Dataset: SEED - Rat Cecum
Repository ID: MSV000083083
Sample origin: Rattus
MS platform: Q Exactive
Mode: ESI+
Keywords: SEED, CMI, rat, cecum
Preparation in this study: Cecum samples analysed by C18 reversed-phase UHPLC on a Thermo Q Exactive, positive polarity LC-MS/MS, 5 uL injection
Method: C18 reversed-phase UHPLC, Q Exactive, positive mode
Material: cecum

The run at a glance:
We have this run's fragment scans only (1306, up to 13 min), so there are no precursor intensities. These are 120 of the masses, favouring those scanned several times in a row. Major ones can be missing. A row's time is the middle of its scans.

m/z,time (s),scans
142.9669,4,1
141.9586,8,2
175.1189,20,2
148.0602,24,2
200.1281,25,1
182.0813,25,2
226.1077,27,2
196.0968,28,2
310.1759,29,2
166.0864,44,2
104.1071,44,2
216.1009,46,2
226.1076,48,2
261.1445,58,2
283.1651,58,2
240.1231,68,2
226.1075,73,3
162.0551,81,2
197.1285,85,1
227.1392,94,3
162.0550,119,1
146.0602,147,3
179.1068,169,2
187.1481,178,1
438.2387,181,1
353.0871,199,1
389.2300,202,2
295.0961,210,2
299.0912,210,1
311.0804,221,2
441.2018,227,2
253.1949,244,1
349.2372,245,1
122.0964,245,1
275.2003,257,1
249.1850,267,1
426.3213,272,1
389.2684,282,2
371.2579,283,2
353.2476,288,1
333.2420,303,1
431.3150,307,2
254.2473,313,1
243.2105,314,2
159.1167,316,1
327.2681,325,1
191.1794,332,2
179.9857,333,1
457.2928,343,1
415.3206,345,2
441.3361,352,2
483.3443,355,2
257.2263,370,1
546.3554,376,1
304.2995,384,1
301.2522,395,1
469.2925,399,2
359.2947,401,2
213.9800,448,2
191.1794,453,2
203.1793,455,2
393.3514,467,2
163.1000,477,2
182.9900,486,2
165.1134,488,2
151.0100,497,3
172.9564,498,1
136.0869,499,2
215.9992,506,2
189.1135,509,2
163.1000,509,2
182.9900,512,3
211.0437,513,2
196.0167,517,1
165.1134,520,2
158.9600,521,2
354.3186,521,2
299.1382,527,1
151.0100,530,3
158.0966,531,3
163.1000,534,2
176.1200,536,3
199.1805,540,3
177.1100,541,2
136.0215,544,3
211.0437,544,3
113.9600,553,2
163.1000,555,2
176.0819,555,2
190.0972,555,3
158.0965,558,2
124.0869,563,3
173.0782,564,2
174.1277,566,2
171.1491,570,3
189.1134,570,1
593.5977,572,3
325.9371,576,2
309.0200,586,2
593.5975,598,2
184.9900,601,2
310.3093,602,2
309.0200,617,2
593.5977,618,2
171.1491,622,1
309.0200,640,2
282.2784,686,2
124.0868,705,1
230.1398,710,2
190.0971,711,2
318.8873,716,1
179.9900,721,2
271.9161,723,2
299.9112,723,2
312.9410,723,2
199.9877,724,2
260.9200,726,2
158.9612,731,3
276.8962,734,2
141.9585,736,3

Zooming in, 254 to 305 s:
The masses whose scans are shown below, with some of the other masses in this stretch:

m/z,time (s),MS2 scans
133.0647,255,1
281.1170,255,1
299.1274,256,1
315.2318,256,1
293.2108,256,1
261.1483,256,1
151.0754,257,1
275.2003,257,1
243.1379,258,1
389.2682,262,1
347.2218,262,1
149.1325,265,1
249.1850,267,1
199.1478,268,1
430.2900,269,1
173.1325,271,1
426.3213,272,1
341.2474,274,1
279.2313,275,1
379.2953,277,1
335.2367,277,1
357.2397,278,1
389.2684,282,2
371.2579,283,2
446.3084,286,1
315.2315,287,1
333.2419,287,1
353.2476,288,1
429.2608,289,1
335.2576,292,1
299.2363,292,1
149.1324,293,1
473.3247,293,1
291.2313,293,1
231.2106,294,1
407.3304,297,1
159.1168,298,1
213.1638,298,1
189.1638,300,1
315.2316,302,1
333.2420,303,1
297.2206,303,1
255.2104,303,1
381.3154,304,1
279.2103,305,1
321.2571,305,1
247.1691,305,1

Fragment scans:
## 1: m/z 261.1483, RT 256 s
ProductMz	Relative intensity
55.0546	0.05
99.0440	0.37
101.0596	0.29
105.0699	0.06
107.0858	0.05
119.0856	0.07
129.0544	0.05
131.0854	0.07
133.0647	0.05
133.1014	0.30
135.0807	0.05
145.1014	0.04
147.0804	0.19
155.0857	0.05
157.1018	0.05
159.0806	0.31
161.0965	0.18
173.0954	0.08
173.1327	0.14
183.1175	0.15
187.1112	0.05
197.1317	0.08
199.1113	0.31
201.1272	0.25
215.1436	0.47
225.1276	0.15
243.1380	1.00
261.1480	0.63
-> Ion formula C16H21O3+; adduct and structure open. Estimated probability 1.00.
Assigned peaks: 55.0546: C4H7+ | 99.0440: C5H7O2+ | 101.0596: C5H9O2+ | 105.0699: C8H9+ | 107.0858: C8H11+ | 119.0856: C9H11+ | 129.0544: C6H9O3+ | 131.0854: C10H11+ | 133.0647: C9H9O+ | 133.1014: C10H13+ | 135.0807: C9H11O+ | 145.1014: C11H13+ | 147.0804: C10H11O+ | 155.0857: C12H11+ | 157.1018: C12H13+ | 159.0806: C11H11O+ | 161.0965: C11H13O+ | 173.0954: C12H13O+ (loss of C4H8O2) | 173.1327: C13H17+ (loss of C3H4O3) | 183.1175: C14H15+ (loss of C2H6O3) | 187.1112: C13H15O+ (loss of C3H6O2) | 197.1317: C15H17+ (loss of CH2O2 + H2O) | 199.1113: C14H15O+ (loss of C2H6O2) | 201.1272: C14H17O+ (loss of C2H4O2) | 215.1436: C15H19O+ (loss of CH2O2) | 225.1276: C16H17O+ (loss of 2 H2O) | 243.1380: C16H19O2+ (loss of H2O) | 261.1480: C16H21O3+ precursor

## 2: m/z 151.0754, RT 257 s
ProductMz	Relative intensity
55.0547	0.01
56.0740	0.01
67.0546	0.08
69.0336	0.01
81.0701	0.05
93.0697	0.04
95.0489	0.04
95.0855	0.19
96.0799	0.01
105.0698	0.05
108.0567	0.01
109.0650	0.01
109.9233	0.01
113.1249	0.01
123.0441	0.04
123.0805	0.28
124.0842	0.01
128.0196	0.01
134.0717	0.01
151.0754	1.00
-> C9H11O2+; most likely C9H10O2 as [M+H]+. No structure assigned. Estimated probability 0.71.
Structure candidates for C9H10O2 [M+H]+, most likely first: 2-Ethyl-4-(2-furanyl)-2-propenal, CCC(C=O)=Cc1ccco1: 0.12 | 2-methyl-3-(3-methylfuran-2-yl)prop-2-enal, CC(C=O)=Cc1occc1C: 0.06 | other: 0.82
Assigned peaks: 67.0546: C5H7+ (loss of C4H4O2) | 81.0701: C6H9+ (loss of C3H2O2) | 93.0697: C7H9+ (loss of C2H2O2) | 95.0489: C6H7O+ (loss of C3H4O) | 95.0855: C7H11+ (loss of C2O2) | 105.0698: C8H9+ (loss of CH2O2) | 109.0650: C7H9O+ (loss of C2H2O) | 123.0441: C7H7O2+ (loss of C2H4) | 123.0805: C8H11O+ (loss of CO) | 151.0754: C9H11O2+ precursor

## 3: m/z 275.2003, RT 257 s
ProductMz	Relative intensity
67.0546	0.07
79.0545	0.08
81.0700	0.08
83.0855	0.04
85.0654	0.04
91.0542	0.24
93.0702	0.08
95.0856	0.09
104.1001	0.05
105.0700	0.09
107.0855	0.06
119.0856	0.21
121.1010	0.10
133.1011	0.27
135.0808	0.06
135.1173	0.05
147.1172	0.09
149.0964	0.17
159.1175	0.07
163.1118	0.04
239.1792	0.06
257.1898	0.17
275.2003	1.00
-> Ion formula C18H27O2+; adduct and structure open. Estimated probability 1.00.
Assigned peaks: 67.0546: C5H7+ | 79.0545: C6H7+ | 81.0700: C6H9+ | 83.0855: C6H11+ | 85.0654: C5H9O+ | 91.0542: C7H7+ | 93.0702: C7H9+ | 95.0856: C7H11+ | 105.0700: C8H9+ | 107.0855: C8H11+ | 119.0856: C9H11+ | 121.1010: C9H13+ | 133.1011: C10H13+ | 135.0808: C9H11O+ | 135.1173: C10H15+ | 147.1172: C11H15+ | 149.0964: C10H13O+ | 159.1175: C12H15+ | 163.1118: C11H15O+ | 239.1792: C18H23+ (loss of 2 H2O) | 257.1898: C18H25O+ (loss of H2O) | 275.2003: C18H27O2+ precursor

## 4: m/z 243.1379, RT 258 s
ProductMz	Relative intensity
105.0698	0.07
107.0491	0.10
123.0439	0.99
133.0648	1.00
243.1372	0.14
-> Ion formula C16H19O2+; adduct and structure open. Estimated probability 0.99.
Assigned peaks: 105.0698: C8H9+ | 107.0491: C7H7O+ | 123.0439: C7H7O2+ | 133.0648: C9H9O+ | 243.1372: C16H19O2+ precursor

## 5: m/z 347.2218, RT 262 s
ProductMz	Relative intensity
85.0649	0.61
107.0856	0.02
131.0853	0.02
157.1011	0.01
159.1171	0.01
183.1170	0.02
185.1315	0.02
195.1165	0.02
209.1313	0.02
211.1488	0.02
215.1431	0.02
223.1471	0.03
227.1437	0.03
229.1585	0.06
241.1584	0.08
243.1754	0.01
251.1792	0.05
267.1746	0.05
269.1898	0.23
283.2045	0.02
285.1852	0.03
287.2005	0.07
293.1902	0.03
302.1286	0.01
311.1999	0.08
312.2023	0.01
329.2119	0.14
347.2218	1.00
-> Ion formula C21H31O4+; adduct and structure open. Estimated probability 1.00.
Assigned peaks: 85.0649: C5H9O+ | 107.0856: C8H11+ | 227.1437: C16H19O+ | 229.1585: C16H21O+ | 241.1584: C17H21O+ | 251.1792: C19H23+ | 267.1746: C19H23O+ | 269.1898: C19H25O+ (loss of C2H6O3) | 285.1852: C19H25O2+ (loss of C2H6O2) | 287.2005: C19H27O2+ (loss of C2H4O2) | 293.1902: C21H25O+ (loss of 3 H2O) | 311.1999: C21H27O2+ (loss of 2 H2O) | 329.2119: C21H29O3+ (loss of H2O) | 347.2218: C21H31O4+ precursor

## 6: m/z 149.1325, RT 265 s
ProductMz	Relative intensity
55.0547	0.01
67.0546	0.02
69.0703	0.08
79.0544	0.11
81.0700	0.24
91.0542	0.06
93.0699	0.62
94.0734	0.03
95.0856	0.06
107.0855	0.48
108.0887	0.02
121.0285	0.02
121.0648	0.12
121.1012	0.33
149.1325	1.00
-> Ion formula C11H17+; adduct and structure open. Estimated probability 1.00.
Assigned peaks: 69.0703: C5H9+ (loss of C6H8) | 79.0544: C6H7+ (loss of C5H10) | 81.0700: C6H9+ (loss of C5H8) | 91.0542: C7H7+ (loss of C4H10) | 93.0699: C7H9+ (loss of C4H8) | 95.0856: C7H11+ (loss of C4H6) | 107.0855: C8H11+ (loss of C3H6) | 121.1012: C9H13+ (loss of C2H4) | 149.1325: C11H17+ precursor

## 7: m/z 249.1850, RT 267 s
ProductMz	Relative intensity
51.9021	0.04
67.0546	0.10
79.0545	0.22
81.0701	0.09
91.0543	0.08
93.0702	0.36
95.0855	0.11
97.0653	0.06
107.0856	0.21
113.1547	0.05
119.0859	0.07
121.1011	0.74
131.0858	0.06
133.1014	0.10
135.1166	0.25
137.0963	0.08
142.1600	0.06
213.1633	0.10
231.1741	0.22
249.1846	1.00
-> Ion formula C16H25O2+; adduct and structure open. Estimated probability 1.00.
Assigned peaks: 67.0546: C5H7+ | 79.0545: C6H7+ | 81.0701: C6H9+ | 91.0543: C7H7+ | 93.0702: C7H9+ | 95.0855: C7H11+ | 97.0653: C6H9O+ | 107.0856: C8H11+ | 119.0859: C9H11+ | 121.1011: C9H13+ | 131.0858: C10H11+ | 133.1014: C10H13+ | 135.1166: C10H15+ | 137.0963: C9H13O+ | 213.1633: C16H21+ (loss of 2 H2O) | 231.1741: C16H23O+ (loss of H2O) | 249.1846: C16H25O2+ precursor

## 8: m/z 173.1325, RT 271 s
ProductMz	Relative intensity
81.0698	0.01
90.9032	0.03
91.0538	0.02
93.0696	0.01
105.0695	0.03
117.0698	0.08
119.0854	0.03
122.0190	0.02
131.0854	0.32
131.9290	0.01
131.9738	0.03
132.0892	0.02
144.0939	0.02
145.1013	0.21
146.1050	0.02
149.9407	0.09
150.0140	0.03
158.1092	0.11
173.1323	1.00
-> Ion formula C13H17+; adduct and structure open. Estimated probability 0.99.
Assigned peaks: 91.0538: C7H7+ (loss of C6H10) | 93.0696: C7H9+ (loss of C6H8) | 105.0695: C8H9+ (loss of C5H8) | 117.0698: C9H9+ (loss of C4H8) | 119.0854: C9H11+ (loss of C4H6) | 131.0854: C10H11+ (loss of C3H6) | 145.1013: C11H13+ (loss of C2H4) | 158.1092: C12H14+• | 173.1323: C13H17+ precursor

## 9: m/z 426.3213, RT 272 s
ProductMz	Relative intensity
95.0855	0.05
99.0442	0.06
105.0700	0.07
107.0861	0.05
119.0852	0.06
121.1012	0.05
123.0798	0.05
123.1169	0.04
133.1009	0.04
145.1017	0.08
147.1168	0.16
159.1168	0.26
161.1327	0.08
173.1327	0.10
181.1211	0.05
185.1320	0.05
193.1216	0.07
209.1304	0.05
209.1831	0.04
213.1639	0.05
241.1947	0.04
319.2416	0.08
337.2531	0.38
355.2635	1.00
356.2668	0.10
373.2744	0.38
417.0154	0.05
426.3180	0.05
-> [M+NH4]+ of C24H40O5. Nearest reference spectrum cholic acid, CC(CCC(=O)O)C1CCC2C3C(O)CC4CC(O)CCC4(C)C3CC(O)C12C; the fit is partial, so an isomer is as likely.
Assigned peaks: 95.0855: C7H11+ | 99.0442: C5H7O2+ | 105.0700: C8H9+ | 107.0861: C8H11+ | 119.0852: C9H11+ | 121.1012: C9H13+ | 133.1009: C10H13+ | 145.1017: C11H13+ | 147.1168: C11H15+ | 159.1168: C12H15+ | 161.1327: C12H17+ | 173.1327: C13H17+ | 185.1320: C14H17+ | 213.1639: C16H21+ | 337.2531: C24H33O+ | 355.2635: C24H35O2+ | 373.2744: C24H37O3+ (loss of 2 H2O + NH3) | 426.3180: C24H44NO5+ precursor

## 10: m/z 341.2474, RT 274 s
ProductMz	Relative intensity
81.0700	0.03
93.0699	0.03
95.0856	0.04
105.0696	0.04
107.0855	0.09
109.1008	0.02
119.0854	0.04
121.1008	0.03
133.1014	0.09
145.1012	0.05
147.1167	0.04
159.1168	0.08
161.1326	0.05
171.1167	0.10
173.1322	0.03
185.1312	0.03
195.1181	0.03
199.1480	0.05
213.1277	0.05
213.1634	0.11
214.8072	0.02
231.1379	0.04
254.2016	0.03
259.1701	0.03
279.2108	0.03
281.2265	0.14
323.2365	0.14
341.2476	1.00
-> Ion formula C23H33O2+; adduct and structure open. Estimated probability 1.00. Class: Steroids and steroid derivatives.
Assigned peaks: 81.0700: C6H9+ | 93.0699: C7H9+ | 95.0856: C7H11+ | 105.0696: C8H9+ | 107.0855: C8H11+ | 109.1008: C8H13+ | 119.0854: C9H11+ | 121.1008: C9H13+ | 133.1014: C10H13+ | 145.1012: C11H13+ | 147.1167: C11H15+ | 159.1168: C12H15+ | 161.1326: C12H17+ | 171.1167: C13H15+ | 173.1322: C13H17+ | 199.1480: C15H19+ | 213.1277: C15H17O+ | 213.1634: C16H21+ | 231.1379: C15H19O2+ | 259.1701: C17H23O2+ (loss of C6H10) | 279.2108: C21H27+ (loss of C2H6O2) | 281.2265: C21H29+ (loss of C2H4O2) | 323.2365: C23H31O+ (loss of H2O) | 341.2476: C23H33O2+ precursor

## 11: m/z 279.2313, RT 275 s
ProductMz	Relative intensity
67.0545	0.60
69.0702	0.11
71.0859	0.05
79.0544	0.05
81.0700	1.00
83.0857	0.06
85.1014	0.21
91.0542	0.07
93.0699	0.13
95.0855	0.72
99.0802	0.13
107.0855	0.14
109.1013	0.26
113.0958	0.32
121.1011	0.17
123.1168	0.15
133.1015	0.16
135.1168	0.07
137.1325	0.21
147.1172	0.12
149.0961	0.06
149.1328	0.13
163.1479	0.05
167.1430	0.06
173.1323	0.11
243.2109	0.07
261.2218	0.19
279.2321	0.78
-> Ion formula C18H31O2+; adduct and structure open. Estimated probability 1.00.
Assigned peaks: 67.0545: C5H7+ | 69.0702: C5H9+ | 71.0859: C5H11+ | 79.0544: C6H7+ | 81.0700: C6H9+ | 83.0857: C6H11+ | 85.1014: C6H13+ | 91.0542: C7H7+ | 93.0699: C7H9+ | 95.0855: C7H11+ | 99.0802: C6H11O+ | 107.0855: C8H11+ | 109.1013: C8H13+ | 113.0958: C7H13O+ | 121.1011: C9H13+ | 123.1168: C9H15+ | 133.1015: C10H13+ | 135.1168: C10H15+ | 137.1325: C10H17+ | 147.1172: C11H15+ | 149.0961: C10H13O+ | 149.1328: C11H17+ | 163.1479: C12H19+ | 167.1430: C11H19O+ | 243.2109: C18H27+ (loss of 2 H2O) | 261.2218: C18H29O+ (loss of H2O) | 279.2321: C18H31O2+ precursor

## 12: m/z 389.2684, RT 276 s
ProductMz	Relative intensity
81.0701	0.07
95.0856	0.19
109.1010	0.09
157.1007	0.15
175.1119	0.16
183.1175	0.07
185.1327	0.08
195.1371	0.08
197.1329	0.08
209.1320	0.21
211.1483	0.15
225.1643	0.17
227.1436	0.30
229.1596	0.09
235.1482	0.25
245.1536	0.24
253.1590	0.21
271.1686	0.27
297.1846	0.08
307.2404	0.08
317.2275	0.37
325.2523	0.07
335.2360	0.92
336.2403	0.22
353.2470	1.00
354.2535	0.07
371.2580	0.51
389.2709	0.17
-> Ion formula C24H37O4+; adduct and structure open. Estimated probability 1.00.
Assigned peaks: 81.0701: C6H9+ | 95.0856: C7H11+ | 109.1010: C8H13+ | 157.1007: C12H13+ | 175.1119: C12H15O+ | 183.1175: C14H15+ | 185.1327: C14H17+ | 195.1371: C12H19O2+ | 197.1329: C15H17+ | 209.1320: C16H17+ | 211.1483: C16H19+ | 225.1643: C17H21+ | 227.1436: C16H19O+ | 229.1596: C16H21O+ | 245.1536: C16H21O2+ | 271.1686: C18H23O2+ | 325.2523: C23H33O+ (loss of CH2O2 + H2O) | 335.2360: C24H31O+ (loss of 3 H2O) | 353.2470: C24H33O2+ (loss of 2 H2O) | 371.2580: C24H35O3+ (loss of H2O) | 389.2709: C24H37O4+ precursor

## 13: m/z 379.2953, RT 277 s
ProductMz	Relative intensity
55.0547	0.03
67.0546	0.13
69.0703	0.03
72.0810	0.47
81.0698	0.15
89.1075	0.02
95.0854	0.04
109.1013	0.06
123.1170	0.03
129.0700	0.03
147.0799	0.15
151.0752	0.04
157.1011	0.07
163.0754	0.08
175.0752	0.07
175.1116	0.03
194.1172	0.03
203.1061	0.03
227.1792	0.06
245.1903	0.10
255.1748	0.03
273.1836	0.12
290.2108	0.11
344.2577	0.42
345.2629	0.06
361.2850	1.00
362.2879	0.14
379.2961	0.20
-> C22H39N2O3+; most likely C22H38N2O3 as [M+H]+. No structure assigned. Estimated probability 0.90.
Assigned peaks: 67.0546: C5H7+ | 72.0810: C4H10N+ | 81.0698: C6H9+ | 109.1013: C8H13+ | 147.0799: C10H11O+ | 157.1011: C12H13+ | 163.0754: C10H11O2+ | 175.0752: C11H11O2+ | 245.1903: C17H25O+ | 290.2108: C18H28NO2+ (loss of C4H11NO) | 344.2577: C22H34NO2+ (loss of H2O + NH3) | 361.2850: C22H37N2O2+ (loss of H2O) | 379.2961: C22H39N2O3+ precursor

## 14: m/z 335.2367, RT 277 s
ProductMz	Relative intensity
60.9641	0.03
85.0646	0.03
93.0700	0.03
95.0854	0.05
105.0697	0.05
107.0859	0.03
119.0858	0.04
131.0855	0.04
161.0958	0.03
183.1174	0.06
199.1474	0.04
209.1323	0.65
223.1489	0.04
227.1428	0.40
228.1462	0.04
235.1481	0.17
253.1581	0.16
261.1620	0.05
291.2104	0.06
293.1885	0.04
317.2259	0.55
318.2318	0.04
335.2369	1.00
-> Ion formula probably C24H31O+. May be an in-source fragment. Estimated probability 0.85.
Assigned peaks: 85.0646: C5H9O+ | 93.0700: C7H9+ | 95.0854: C7H11+ | 105.0697: C8H9+ | 107.0859: C8H11+ | 119.0858: C9H11+ | 131.0855: C10H11+ | 161.0958: C11H13O+ | 183.1174: C14H15+ | 199.1474: C15H19+ | 209.1323: C16H17+ | 223.1489: C17H19+ | 227.1428: C16H19O+ | 235.1481: C18H19+ | 253.1581: C18H21O+ (loss of C6H10) | 291.2104: C22H27+ (loss of C2H4O) | 317.2259: C24H29+ (loss of H2O) | 335.2369: C24H31O+ precursor

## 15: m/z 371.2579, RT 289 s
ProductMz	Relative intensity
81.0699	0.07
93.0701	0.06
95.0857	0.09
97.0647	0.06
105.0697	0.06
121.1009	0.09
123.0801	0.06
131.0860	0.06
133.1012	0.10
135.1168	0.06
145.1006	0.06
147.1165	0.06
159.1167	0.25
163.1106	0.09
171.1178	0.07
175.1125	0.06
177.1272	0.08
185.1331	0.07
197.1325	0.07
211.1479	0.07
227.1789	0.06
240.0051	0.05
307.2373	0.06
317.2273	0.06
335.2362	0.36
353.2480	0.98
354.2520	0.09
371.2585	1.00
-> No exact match. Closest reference: 12-Ketolithocholic acid, CC(CCC(=O)O)C1CCC2C3CCC4CC(O)CCC4(C)C3CC(=O)C12C ([M+H-H2O]+ 373.2737), shifted by -2.0157 (-H2). That gives C24H35O3+. The scaffold is a hypothesis.
Assigned peaks: 81.0699: C6H9+ | 93.0701: C7H9+ | 95.0857: C7H11+ | 105.0697: C8H9+ | 121.1009: C9H13+ | 123.0801: C8H11O+ | 131.0860: C10H11+ | 133.1012: C10H13+ | 145.1006: C11H13+ | 147.1165: C11H15+ | 159.1167: C12H15+ | 171.1178: C13H15+ | 185.1331: C14H17+ | 197.1325: C15H17+ | 211.1479: C16H19+ | 227.1789: C17H23+ | 317.2273: C24H29+ (loss of 3 H2O) | 335.2362: C24H31O+ (loss of 2 H2O) | 353.2480: C24H33O2+ (loss of H2O) | 371.2585: C24H35O3+ precursor

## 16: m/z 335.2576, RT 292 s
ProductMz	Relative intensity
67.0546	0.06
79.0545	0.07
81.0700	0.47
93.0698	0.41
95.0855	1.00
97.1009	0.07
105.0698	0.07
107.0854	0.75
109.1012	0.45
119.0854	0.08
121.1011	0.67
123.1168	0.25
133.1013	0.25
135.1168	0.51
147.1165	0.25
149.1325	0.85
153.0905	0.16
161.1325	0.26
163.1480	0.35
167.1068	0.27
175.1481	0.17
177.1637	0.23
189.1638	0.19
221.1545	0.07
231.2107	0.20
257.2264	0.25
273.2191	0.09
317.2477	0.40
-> Ion formula C21H35O3+; adduct and structure open. Estimated probability 1.00.
Assigned peaks: 67.0546: C5H7+ | 79.0545: C6H7+ | 81.0700: C6H9+ | 93.0698: C7H9+ | 95.0855: C7H11+ | 97.1009: C7H13+ | 105.0698: C8H9+ | 107.0854: C8H11+ | 109.1012: C8H13+ | 119.0854: C9H11+ | 121.1011: C9H13+ | 123.1168: C9H15+ | 133.1013: C10H13+ | 135.1168: C10H15+ | 147.1165: C11H15+ | 149.1325: C11H17+ | 153.0905: C9H13O2+ | 161.1325: C12H17+ | 163.1480: C12H19+ | 167.1068: C10H15O2+ | 175.1481: C13H19+ | 177.1637: C13H21+ | 189.1638: C14H21+ | 221.1545: C14H21O2+ | 231.2107: C17H27+ | 257.2264: C19H29+ (loss of C2H6O3) | 317.2477: C21H33O2+ (loss of H2O)

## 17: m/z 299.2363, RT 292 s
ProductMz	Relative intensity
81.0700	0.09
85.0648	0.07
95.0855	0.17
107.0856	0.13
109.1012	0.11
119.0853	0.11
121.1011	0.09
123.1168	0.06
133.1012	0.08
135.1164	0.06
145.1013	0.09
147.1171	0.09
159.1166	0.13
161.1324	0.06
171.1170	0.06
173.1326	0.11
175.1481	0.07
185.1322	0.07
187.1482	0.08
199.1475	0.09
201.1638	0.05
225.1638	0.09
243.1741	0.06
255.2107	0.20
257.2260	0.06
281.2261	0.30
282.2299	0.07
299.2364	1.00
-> Ion formula C21H31O+; adduct and structure open. Estimated probability 1.00.
Assigned peaks: 81.0700: C6H9+ | 85.0648: C5H9O+ | 95.0855: C7H11+ | 107.0856: C8H11+ | 109.1012: C8H13+ | 119.0853: C9H11+ | 121.1011: C9H13+ | 123.1168: C9H15+ | 133.1012: C10H13+ | 135.1164: C10H15+ | 145.1013: C11H13+ | 147.1171: C11H15+ | 159.1166: C12H15+ | 161.1324: C12H17+ | 171.1170: C13H15+ | 173.1326: C13H17+ | 175.1481: C13H19+ | 185.1322: C14H17+ | 187.1482: C14H19+ | 199.1475: C15H19+ | 201.1638: C15H21+ (loss of C6H10O) | 225.1638: C17H21+ (loss of C4H10O) | 243.1741: C17H23O+ (loss of C4H8) | 255.2107: C19H27+ (loss of C2H4O) | 257.2260: C19H29+ (loss of C2H2O) | 281.2261: C21H29+ (loss of H2O) | 299.2364: C21H31O+ precursor

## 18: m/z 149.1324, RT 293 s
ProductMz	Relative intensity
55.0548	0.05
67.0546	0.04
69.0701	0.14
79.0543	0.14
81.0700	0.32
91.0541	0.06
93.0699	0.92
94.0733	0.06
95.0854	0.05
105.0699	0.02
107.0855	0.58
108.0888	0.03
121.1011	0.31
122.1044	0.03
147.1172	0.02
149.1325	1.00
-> Ion formula C11H17+; adduct and structure open. Estimated probability 1.00.
Assigned peaks: 55.0548: C4H7+ (loss of C7H10) | 67.0546: C5H7+ (loss of C6H10) | 69.0701: C5H9+ (loss of C6H8) | 79.0543: C6H7+ (loss of C5H10) | 81.0700: C6H9+ (loss of C5H8) | 91.0541: C7H7+ (loss of C4H10) | 93.0699: C7H9+ (loss of C4H8) | 95.0854: C7H11+ (loss of C4H6) | 107.0855: C8H11+ (loss of C3H6) | 121.1011: C9H13+ (loss of C2H4) | 149.1325: C11H17+ precursor

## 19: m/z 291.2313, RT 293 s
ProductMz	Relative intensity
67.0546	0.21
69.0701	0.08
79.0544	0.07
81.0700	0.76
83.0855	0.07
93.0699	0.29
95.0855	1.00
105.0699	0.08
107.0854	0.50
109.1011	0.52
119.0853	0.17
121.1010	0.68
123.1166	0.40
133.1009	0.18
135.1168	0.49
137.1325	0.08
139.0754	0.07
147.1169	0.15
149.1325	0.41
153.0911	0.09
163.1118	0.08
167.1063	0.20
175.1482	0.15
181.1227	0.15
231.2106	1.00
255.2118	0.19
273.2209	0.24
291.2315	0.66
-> Ion formula C19H31O2+; adduct and structure open. Estimated probability 0.99.
Structure candidates, most likely first: CC12CCC3C(CCC4CCCCC43C)C1CC(=O)OC2 as [M+H]+: 0.24 | CC1(O)CCC2C(CCC3CCCCC32C)C1CCC(=O)O as [M+H-H2O]+: 0.03 | other: 0.73
Assigned peaks: 67.0546: C5H7+ | 69.0701: C5H9+ | 79.0544: C6H7+ | 81.0700: C6H9+ | 83.0855: C6H11+ | 93.0699: C7H9+ | 95.0855: C7H11+ | 105.0699: C8H9+ | 107.0854: C8H11+ | 109.1011: C8H13+ | 119.0853: C9H11+ | 121.1010: C9H13+ | 123.1166: C9H15+ | 133.1009: C10H13+ | 135.1168: C10H15+ | 137.1325: C10H17+ | 139.0754: C8H11O2+ | 147.1169: C11H15+ | 149.1325: C11H17+ | 153.0911: C9H13O2+ | 163.1118: C11H15O+ | 167.1063: C10H15O2+ | 175.1482: C13H19+ | 181.1227: C11H17O2+ | 231.2106: C17H27+ (loss of C2H4O2) | 273.2209: C19H29O+ (loss of H2O) | 291.2315: C19H31O2+ precursor

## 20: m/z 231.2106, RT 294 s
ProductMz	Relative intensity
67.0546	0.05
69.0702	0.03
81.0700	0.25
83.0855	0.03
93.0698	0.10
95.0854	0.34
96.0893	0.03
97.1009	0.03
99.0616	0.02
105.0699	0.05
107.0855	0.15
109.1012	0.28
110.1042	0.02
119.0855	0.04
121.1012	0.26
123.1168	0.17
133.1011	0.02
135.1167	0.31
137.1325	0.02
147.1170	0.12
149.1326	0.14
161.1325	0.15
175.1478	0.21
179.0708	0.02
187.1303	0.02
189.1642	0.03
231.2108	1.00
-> Ion formula C17H27+; adduct and structure open. Estimated probability 1.00.
Assigned peaks: 67.0546: C5H7+ | 69.0702: C5H9+ | 81.0700: C6H9+ | 83.0855: C6H11+ | 93.0698: C7H9+ | 95.0854: C7H11+ | 97.1009: C7H13+ | 105.0699: C8H9+ | 107.0855: C8H11+ | 109.1012: C8H13+ | 119.0855: C9H11+ | 121.1012: C9H13+ | 123.1168: C9H15+ | 133.1011: C10H13+ (loss of C7H14) | 135.1167: C10H15+ (loss of C7H12) | 137.1325: C10H17+ (loss of C7H10) | 147.1170: C11H15+ (loss of C6H12) | 149.1326: C11H17+ (loss of C6H10) | 161.1325: C12H17+ (loss of C5H10) | 175.1478: C13H19+ (loss of C4H8) | 189.1642: C14H21+ (loss of C3H6) | 231.2108: C17H27+ precursor

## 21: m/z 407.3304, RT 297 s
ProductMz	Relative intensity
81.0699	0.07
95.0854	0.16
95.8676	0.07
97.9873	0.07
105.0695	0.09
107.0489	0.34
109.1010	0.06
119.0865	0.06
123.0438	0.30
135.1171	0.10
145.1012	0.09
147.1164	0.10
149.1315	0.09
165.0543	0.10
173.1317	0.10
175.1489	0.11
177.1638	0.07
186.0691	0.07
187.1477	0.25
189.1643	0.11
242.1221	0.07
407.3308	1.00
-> Ion formula C29H43O+; adduct and structure open. Estimated probability 0.95.
Assigned peaks: 81.0699: C6H9+ | 95.0854: C7H11+ | 105.0695: C8H9+ | 107.0489: C7H7O+ | 109.1010: C8H13+ | 119.0865: C9H11+ | 135.1171: C10H15+ | 145.1012: C11H13+ | 147.1164: C11H15+ | 149.1315: C11H17+ | 173.1317: C13H17+ | 175.1489: C13H19+ | 177.1638: C13H21+ | 187.1477: C14H19+ | 189.1643: C14H21+ | 407.3308: C29H43O+ precursor

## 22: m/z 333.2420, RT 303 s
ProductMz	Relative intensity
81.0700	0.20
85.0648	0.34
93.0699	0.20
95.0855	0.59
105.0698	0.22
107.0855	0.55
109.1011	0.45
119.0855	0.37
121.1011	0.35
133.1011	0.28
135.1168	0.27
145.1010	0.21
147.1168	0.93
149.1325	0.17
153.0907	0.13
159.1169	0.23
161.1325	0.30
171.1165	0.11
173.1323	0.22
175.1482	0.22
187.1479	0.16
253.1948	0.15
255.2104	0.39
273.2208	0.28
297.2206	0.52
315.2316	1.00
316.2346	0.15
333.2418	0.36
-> C21H33O3+; most likely C21H32O3 as [M+H]+. No structure assigned. Estimated probability 0.87.
Structure candidates for C21H32O3 [M+H]+, most likely first: Alfaxalone, CC(=O)C1CCC2C3CCC4CC(O)CCC4(C)C3C(=O)CC12C: 0.24 | CC(=O)C1CCC2C3CCC4CCC(O)CC4(C)C3C(=O)CC12C: 0.06 | CC(=O)C1CCC2C3CCC4CCCC(O)C4(C)C3C(=O)CC12C: 0.05 | CC(=O)C1CCC2C3CCC4CC(O)C(=O)CC4(C)C3CCC12C: 0.05 | CC(=O)C1CCC2(C)C(CCC3C4CCC(=O)OC4(C)CCC32)C1 (in silico): 0.03 | other: 0.57
Assigned peaks: 81.0700: C6H9+ | 85.0648: C5H9O+ | 93.0699: C7H9+ | 95.0855: C7H11+ | 105.0698: C8H9+ | 107.0855: C8H11+ | 109.1011: C8H13+ | 119.0855: C9H11+ | 121.1011: C9H13+ | 133.1011: C10H13+ | 135.1168: C10H15+ | 145.1010: C11H13+ | 147.1168: C11H15+ | 149.1325: C11H17+ | 153.0907: C9H13O2+ | 159.1169: C12H15+ | 161.1325: C12H17+ | 171.1165: C13H15+ | 173.1323: C13H17+ | 175.1482: C13H19+ | 187.1479: C14H19+ | 253.1948: C19H25+ | 255.2104: C19H27+ (loss of C2H6O3) | 273.2208: C19H29O+ (loss of C2H4O2) | 297.2206: C21H29O+ (loss of 2 H2O) | 315.2316: C21H31O2+ (loss of H2O) | 333.2418: C21H33O3+ precursor

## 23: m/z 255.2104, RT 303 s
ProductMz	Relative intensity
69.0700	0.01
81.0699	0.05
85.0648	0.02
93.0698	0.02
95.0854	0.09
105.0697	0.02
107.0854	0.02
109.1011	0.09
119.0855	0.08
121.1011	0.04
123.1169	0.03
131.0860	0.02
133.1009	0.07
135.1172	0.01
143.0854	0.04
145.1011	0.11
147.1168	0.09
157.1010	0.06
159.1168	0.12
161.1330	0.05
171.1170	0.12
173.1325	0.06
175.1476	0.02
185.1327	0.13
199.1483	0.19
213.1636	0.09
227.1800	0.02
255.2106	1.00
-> Ion formula C19H27+; adduct and structure open. Estimated probability 1.00.
Assigned peaks: 69.0700: C5H9+ | 81.0699: C6H9+ | 93.0698: C7H9+ | 95.0854: C7H11+ | 105.0697: C8H9+ | 107.0854: C8H11+ | 109.1011: C8H13+ | 119.0855: C9H11+ | 121.1011: C9H13+ | 123.1169: C9H15+ | 131.0860: C10H11+ | 133.1009: C10H13+ | 135.1172: C10H15+ | 143.0854: C11H11+ | 145.1011: C11H13+ | 147.1168: C11H15+ | 157.1010: C12H13+ (loss of C7H14) | 159.1168: C12H15+ (loss of C7H12) | 161.1330: C12H17+ (loss of C7H10) | 171.1170: C13H15+ (loss of C6H12) | 173.1325: C13H17+ (loss of C6H10) | 175.1476: C13H19+ (loss of C6H8) | 185.1327: C14H17+ (loss of C5H10) | 199.1483: C15H19+ (loss of C4H8) | 213.1636: C16H21+ (loss of C3H6) | 227.1800: C17H23+ (loss of C2H4) | 255.2106: C19H27+ precursor

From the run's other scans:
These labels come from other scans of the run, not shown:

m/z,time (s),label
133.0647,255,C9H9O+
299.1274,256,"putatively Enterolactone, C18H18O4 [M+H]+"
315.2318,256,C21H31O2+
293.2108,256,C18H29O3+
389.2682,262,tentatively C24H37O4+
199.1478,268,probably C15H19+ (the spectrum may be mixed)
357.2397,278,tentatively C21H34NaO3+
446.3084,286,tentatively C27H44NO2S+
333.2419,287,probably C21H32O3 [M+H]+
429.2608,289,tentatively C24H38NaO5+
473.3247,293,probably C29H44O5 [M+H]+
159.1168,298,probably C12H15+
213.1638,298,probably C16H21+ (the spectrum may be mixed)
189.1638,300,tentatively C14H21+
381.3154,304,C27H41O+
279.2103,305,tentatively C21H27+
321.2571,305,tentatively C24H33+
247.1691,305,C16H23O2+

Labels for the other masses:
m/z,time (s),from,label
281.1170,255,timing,probably [M+H-H2O]+ of the molecule that gives 299.1274 (putatively Enterolactone)
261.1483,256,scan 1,C16H21O3+
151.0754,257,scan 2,probably C9H10O2 [M+H]+
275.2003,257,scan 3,C18H27O2+
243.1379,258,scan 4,C16H19O2+
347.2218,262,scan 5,C21H31O4+
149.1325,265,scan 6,C11H17+
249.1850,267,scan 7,C16H25O2+
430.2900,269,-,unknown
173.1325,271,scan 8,C13H17+
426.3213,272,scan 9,"tentatively cholic acid or an isomer, C24H40O5 [M+NH4]+"
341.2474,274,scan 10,C23H33O2+
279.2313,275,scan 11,C18H31O2+
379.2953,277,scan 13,probably C22H38N2O3 [M+H]+
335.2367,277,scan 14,tentatively C24H31O+
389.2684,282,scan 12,C24H37O4+
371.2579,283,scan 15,C24H35O3+
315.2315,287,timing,probably [M+H-H2O]+ of the molecule that gives 333.2419 (C21H32O3)
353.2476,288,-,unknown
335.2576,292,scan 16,C21H35O3+
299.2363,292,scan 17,C21H31O+
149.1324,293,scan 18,C11H17+
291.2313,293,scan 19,C19H31O2+
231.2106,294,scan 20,C17H27+
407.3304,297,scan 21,C29H43O+
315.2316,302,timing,probably [M+H-H2O]+ of the molecule that gives 333.2420 (C21H32O3)
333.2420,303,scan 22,probably C21H32O3 [M+H]+
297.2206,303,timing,probably [M+H-2H2O]+ of the molecule that gives 333.2420 (C21H32O3)
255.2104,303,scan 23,C19H27+

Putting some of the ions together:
- At 256 s, 2 masses probably come from one molecule, putatively Enterolactone (C18H18O4): 299.1274 [M+H]+ and 281.1170 [M+H-H2O]+.
- At 287 s, 2 masses probably come from one molecule, C21H32O3: 333.2419 [M+H]+ and 315.2315 [M+H-H2O]+.
- At 303 s, 3 masses probably come from one molecule, C21H32O3: 333.2420 [M+H]+, 315.2316 [M+H-H2O]+ and 297.2206 [M+H-2H2O]+.